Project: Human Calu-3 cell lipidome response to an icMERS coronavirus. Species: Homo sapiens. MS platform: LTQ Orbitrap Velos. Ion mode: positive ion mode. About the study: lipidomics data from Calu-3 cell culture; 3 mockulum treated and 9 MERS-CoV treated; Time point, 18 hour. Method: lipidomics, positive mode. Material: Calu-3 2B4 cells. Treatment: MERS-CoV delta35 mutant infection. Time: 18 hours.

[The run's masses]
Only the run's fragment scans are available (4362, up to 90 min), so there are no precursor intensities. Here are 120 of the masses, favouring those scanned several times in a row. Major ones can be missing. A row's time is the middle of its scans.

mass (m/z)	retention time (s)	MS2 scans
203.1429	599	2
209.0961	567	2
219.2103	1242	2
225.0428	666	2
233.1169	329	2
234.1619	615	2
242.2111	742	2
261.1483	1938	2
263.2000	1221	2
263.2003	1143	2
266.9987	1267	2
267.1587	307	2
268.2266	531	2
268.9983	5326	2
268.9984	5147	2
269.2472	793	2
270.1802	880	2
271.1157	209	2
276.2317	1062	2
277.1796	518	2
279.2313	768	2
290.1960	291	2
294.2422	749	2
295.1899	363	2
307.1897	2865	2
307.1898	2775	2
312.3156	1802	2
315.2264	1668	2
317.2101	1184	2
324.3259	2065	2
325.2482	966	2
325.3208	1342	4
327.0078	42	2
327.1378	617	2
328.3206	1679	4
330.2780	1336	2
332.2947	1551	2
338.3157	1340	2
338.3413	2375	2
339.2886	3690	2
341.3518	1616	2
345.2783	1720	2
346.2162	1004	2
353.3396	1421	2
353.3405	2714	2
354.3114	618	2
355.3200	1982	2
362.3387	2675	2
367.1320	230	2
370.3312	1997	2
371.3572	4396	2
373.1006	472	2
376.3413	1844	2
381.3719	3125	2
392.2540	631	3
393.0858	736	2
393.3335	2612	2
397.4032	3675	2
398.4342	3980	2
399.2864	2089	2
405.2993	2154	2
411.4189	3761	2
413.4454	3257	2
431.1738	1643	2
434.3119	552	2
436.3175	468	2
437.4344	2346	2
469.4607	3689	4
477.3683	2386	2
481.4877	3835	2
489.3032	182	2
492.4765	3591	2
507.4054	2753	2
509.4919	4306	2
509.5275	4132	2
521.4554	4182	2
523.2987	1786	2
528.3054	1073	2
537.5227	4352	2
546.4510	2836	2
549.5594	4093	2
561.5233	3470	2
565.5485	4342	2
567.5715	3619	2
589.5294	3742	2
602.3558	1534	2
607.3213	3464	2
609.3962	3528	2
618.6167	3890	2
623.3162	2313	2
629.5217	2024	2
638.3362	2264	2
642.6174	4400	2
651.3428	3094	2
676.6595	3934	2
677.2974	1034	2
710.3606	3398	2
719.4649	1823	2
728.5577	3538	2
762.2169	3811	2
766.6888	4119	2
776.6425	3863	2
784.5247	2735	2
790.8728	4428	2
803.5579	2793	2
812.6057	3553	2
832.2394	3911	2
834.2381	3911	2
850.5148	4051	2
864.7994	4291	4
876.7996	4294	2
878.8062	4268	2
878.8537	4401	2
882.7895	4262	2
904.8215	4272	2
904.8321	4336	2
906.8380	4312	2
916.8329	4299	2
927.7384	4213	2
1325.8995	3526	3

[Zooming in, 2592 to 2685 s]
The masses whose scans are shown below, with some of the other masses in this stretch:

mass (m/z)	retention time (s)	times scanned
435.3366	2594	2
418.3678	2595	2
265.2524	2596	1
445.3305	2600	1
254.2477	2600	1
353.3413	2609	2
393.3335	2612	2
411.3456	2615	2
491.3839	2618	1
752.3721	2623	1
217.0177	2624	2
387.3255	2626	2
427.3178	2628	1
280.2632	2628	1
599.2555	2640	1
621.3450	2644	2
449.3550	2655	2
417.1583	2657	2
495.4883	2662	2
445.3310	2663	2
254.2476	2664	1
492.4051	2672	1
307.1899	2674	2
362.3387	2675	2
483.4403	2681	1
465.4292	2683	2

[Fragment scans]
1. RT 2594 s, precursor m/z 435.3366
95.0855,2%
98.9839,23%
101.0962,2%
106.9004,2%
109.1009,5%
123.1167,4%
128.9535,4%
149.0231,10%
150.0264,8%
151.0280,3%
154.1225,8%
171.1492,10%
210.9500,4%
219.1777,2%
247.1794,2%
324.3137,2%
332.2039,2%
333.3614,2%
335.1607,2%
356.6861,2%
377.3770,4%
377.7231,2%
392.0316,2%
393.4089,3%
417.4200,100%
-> By mass alone: 171.1492 C9H19N2O+, 154.1225 C9H16NO+. No formula scored well. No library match.

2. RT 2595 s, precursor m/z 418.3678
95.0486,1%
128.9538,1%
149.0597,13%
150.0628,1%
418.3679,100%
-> The ion is C27H48NO2+.
Annotated peaks: 418.3679 precursor; 149.0597 C9H9O2+; 95.0486 C6H7O+

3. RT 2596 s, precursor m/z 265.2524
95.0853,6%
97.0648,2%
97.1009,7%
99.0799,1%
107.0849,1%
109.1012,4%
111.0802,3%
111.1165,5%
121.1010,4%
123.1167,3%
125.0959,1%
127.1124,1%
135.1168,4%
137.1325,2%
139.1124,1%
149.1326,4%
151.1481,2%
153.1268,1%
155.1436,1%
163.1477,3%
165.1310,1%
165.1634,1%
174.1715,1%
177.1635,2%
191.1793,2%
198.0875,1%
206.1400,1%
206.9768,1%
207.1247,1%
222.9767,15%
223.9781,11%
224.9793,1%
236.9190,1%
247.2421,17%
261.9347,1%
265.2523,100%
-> The ion is C18H33O+. Class: Fatty Acyls.
Annotated peaks: 265.2523 precursor; 247.2421 C18H31+ loss of H2O; 191.1793 C14H23+ loss of C4H10O; 177.1635 C13H21+ loss of C5H12O; 165.1634 C12H21+; 163.1477 C12H19+; 155.1436 C10H19O+; 153.1268 C10H17O+; 151.1481 C11H19+; 149.1326 C11H17+; 139.1124 C9H15O+; 137.1325 C10H17+; 135.1168 C10H15+; 125.0959 C8H13O+; 123.1167 C9H15+; 121.1010 C9H13+; 111.1165 C8H15+; 111.0802 C7H11O+; 109.1012 C8H13+; 107.0849 C8H11+; 99.0799 C6H11O+; 97.1009 C7H13+; 97.0648 C6H9O+; 95.0853 C7H11+

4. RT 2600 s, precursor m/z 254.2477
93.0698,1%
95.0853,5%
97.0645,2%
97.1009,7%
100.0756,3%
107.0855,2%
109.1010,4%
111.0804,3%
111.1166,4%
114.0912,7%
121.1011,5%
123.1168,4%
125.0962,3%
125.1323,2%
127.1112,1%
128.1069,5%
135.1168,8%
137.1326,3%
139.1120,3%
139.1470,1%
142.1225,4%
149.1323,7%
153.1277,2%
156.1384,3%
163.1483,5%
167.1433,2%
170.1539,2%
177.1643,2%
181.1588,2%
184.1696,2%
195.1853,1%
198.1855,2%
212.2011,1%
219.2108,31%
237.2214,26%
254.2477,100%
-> Ion C16H32NO+, likely [M+H]+ of C16H31NO; structure open. Class: Fatty Acyls.
Annotated peaks: 254.2477 precursor; 237.2214 C16H29O+ loss of NH3; 219.2108 C16H27+ loss of H2O + NH3; 198.1855 C12H24NO+ loss of C4H8; 184.1696 C11H22NO+ loss of C5H10; 181.1588 C12H21O+ loss of C4H11N; 177.1643 C13H21+; 170.1539 C10H20NO+ loss of C6H12; 167.1433 C11H19O+ loss of C5H13N; 156.1384 C9H18NO+ loss of C7H14; 153.1277 C10H17O+; 142.1225 C8H16NO+; 139.1120 C9H15O+; 137.1326 C10H17+; 135.1168 C10H15+; 128.1069 C7H14NO+; 125.1323 C9H17+; 125.0962 C8H13O+; 123.1168 C9H15+; 121.1011 C9H13+; 114.0912 C6H12NO+; 111.1166 C8H15+; 111.0804 C7H11O+; 109.1010 C8H13+; 107.0855 C8H11+; 100.0756 C5H10NO+; 97.1009 C7H13+; 97.0645 C6H9O+; 95.0853 C7H11+

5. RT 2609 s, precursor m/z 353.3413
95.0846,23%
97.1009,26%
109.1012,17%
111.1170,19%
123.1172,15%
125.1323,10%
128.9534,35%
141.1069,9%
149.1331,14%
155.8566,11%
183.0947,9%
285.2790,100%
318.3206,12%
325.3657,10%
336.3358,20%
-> Ion C23H45O2+, likely [M+H]+ of C23H44O2; structure open.
Annotated peaks: 285.2790 C18H37O2+ loss of C5H8; 149.1331 C11H17+; 125.1323 C9H17+; 123.1172 C9H15+; 111.1170 C8H15+; 109.1012 C8H13+; 97.1009 C7H13+; 95.0846 C7H11+

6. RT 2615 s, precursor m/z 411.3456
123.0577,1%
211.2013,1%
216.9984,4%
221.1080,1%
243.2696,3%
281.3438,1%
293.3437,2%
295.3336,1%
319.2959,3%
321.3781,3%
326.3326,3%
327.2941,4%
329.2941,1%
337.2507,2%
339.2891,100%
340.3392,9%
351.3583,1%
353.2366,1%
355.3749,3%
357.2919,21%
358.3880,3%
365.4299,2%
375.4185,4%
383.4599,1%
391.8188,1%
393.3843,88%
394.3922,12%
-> Tentative composition C25H47O4+. A better scan would help confirm this. Some main peaks are unassigned, so the spectrum may be mixed.

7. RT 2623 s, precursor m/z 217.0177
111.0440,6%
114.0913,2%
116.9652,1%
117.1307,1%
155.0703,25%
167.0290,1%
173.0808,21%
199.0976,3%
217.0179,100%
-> By mass alone: 111.0440 C6H7O2+. No formula scored well. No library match.

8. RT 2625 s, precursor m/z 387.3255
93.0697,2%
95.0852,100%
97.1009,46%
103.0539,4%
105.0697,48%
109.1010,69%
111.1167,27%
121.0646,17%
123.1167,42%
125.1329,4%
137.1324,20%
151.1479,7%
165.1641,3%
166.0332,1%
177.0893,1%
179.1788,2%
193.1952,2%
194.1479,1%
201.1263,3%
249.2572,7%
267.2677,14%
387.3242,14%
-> The ion is C26H43O2+.
Annotated peaks: 387.3242 precursor; 267.2677 C18H35O+; 249.2572 C18H33+; 151.1479 C11H19+; 137.1324 C10H17+; 125.1329 C9H17+; 123.1167 C9H15+; 121.0646 C8H9O+; 111.1167 C8H15+; 109.1010 C8H13+; 105.0697 C8H9+; 103.0539 C8H7+; 97.1009 C7H13+; 95.0852 C7H11+

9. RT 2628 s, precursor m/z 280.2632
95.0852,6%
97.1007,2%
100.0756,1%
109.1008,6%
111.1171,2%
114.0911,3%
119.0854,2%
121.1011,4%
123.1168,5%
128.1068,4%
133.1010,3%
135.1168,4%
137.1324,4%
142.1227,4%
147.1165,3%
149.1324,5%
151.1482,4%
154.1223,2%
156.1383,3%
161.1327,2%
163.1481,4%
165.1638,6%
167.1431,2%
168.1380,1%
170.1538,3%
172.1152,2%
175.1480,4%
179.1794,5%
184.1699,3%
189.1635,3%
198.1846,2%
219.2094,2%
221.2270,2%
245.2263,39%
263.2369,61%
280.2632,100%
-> The ion is C18H34NO+.
Annotated peaks: 280.2632 precursor; 263.2369 C18H31O+ loss of NH3; 245.2263 C18H29+ loss of H2O + NH3; 184.1699 C11H22NO+ loss of C7H12; 179.1794 C13H23+; 170.1538 C10H20NO+; 165.1638 C12H21+; 163.1481 C12H19+; 156.1383 C9H18NO+; 151.1482 C11H19+; 149.1324 C11H17+; 147.1165 C11H15+; 142.1227 C8H16NO+; 137.1324 C10H17+; 135.1168 C10H15+; 133.1010 C10H13+; 128.1068 C7H14NO+; 123.1168 C9H15+; 121.1011 C9H13+; 114.0911 C6H12NO+; 109.1008 C8H13+; 95.0852 C7H11+

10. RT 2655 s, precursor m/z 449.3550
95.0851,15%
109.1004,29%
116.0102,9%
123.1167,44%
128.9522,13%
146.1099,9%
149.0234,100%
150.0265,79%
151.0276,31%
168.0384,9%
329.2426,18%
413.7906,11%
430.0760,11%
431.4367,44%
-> By mass alone: 123.1167 C9H15+, 95.0851 C7H11+. No formula scored well. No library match.

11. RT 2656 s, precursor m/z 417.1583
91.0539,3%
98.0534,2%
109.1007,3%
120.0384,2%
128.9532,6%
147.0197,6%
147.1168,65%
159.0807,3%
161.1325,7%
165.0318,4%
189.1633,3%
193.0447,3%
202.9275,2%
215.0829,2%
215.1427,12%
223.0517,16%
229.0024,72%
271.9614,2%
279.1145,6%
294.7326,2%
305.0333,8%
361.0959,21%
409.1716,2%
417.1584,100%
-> [M+H]+ of C19H30O6P2; a weak lead is CC(C)(C)c1ccc(OP2OCC3(COP(O)OC3)CO2)c(C(C)(C)C)c1 or something close to it.
Annotated peaks: 417.1584 precursor; 361.0959 C15H23O6P2+ loss of C4H8; 305.0333 C11H15O6P2+; 279.1145 C15H20O3P+; 229.0024 C5H11O6P2+; 223.0517 C11H12O3P+; 215.1427 C15H19O+; 161.1325 C12H17+; 147.1168 C11H15+; 147.0197 C5H8O3P+; 109.1007 C8H13+
Candidates for C19H30O6P2 [M+H]+, with the chance of each: CC(C)(C)c1ccc(OP2OCC3(COP(O)OC3)CO2)c(C(C)(C)C)c1, p=0.34; not listed, p=0.66

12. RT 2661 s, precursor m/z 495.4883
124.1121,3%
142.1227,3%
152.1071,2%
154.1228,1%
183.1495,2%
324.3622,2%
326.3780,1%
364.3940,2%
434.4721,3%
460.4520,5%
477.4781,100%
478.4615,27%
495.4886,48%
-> Ion C31H63N2O2+, likely [M+H]+ of C31H62N2O2; structure open.
Annotated peaks: 495.4886 precursor; 478.4615 C31H60NO2+ loss of NH3; 477.4781 C31H61N2O+ loss of H2O; 460.4520 C31H58NO+ loss of H2O + NH3

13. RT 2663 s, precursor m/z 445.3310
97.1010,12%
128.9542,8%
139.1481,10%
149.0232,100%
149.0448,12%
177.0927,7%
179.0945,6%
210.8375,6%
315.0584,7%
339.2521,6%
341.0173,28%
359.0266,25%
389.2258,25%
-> Tentative composition C28H45O4+. A better scan would help confirm this.
Annotated peaks: 339.2521 C20H35O4+; 149.0232 C8H5O3+; 139.1481 C10H19+; 97.1010 C7H13+

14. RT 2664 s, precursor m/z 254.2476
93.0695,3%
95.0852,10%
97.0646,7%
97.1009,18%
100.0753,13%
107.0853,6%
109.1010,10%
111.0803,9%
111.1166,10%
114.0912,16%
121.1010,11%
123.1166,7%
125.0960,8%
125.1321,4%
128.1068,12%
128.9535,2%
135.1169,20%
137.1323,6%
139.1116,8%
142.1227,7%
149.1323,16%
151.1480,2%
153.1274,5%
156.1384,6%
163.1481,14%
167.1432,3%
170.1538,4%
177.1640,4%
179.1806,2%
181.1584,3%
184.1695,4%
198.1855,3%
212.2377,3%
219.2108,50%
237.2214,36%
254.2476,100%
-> Ion C16H32NO+, likely [M+H]+ of C16H31NO; structure open. Class: Fatty Acyls.
Annotated peaks: 254.2476 precursor; 237.2214 C16H29O+ loss of NH3; 219.2108 C16H27+ loss of H2O + NH3; 212.2377 C14H30N+ loss of C2H2O; 198.1855 C12H24NO+ loss of C4H8; 184.1695 C11H22NO+ loss of C5H10; 181.1584 C12H21O+ loss of C4H11N; 177.1640 C13H21+; 170.1538 C10H20NO+ loss of C6H12; 167.1432 C11H19O+ loss of C5H13N; 156.1384 C9H18NO+ loss of C7H14; 153.1274 C10H17O+; 151.1480 C11H19+; 142.1227 C8H16NO+; 139.1116 C9H15O+; 137.1323 C10H17+; 135.1169 C10H15+; 128.1068 C7H14NO+; 125.1321 C9H17+; 125.0960 C8H13O+; 123.1166 C9H15+; 121.1010 C9H13+; 114.0912 C6H12NO+; 111.1166 C8H15+; 111.0803 C7H11O+; 109.1010 C8H13+; 107.0853 C8H11+; 100.0753 C5H10NO+; 97.1009 C7H13+; 97.0646 C6H9O+; 95.0852 C7H11+; 93.0695 C7H9+

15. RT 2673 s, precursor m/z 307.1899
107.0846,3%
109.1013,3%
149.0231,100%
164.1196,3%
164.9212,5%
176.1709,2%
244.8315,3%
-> The ion is C18H27O4+.
Annotated peaks: 149.0231 C8H5O3+

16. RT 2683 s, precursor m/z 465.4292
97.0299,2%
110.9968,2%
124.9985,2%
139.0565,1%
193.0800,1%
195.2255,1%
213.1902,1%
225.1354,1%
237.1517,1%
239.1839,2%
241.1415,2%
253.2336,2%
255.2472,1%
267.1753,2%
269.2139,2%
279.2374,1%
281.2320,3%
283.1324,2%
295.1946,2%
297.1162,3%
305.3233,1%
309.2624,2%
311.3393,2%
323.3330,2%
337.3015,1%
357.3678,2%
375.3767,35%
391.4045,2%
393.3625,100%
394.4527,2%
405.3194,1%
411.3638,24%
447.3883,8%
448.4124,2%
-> Tentative composition C30H57O3+. Another ion of the same compound would help confirm this. Some main peaks are unassigned, so the spectrum may be mixed.

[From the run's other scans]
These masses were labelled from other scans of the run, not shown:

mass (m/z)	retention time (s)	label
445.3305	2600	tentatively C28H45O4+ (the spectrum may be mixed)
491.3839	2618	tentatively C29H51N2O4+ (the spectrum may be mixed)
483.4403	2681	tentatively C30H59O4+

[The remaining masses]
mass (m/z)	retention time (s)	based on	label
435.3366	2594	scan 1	not assigned
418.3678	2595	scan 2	C27H48NO2+
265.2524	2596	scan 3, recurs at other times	C18H33O+ (perhaps background, or a peak's tail)
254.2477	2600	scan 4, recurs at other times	probably C16H31NO [M+H]+ (perhaps background, or a peak's tail)
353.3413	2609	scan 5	probably C23H44O2 [M+H]+
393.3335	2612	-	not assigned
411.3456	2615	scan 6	tentatively C25H47O4+ (the spectrum may be mixed)
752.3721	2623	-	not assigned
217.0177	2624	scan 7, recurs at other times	not assigned (perhaps background, or a peak's tail)
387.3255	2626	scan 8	C26H43O2+
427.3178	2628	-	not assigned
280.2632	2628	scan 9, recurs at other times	C18H34NO+ (perhaps background, or a peak's tail)
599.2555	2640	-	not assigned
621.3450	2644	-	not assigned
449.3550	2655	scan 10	not assigned
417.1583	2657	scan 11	tentatively CC(C)(C)c1ccc(OP2OCC3(COP(O)OC3)CO2)c(C(C)(C)C)c1 or an isomer, C19H30O6P2 [M+H]+, usually a lab contaminant
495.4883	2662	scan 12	probably C31H62N2O2 [M+H]+
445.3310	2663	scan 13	tentatively C28H45O4+
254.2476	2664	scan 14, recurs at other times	probably C16H31NO [M+H]+ (perhaps background, or a peak's tail)
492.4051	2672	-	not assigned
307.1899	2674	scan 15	C18H27O4+
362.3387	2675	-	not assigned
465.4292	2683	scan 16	tentatively C30H57O3+ (the spectrum may be mixed)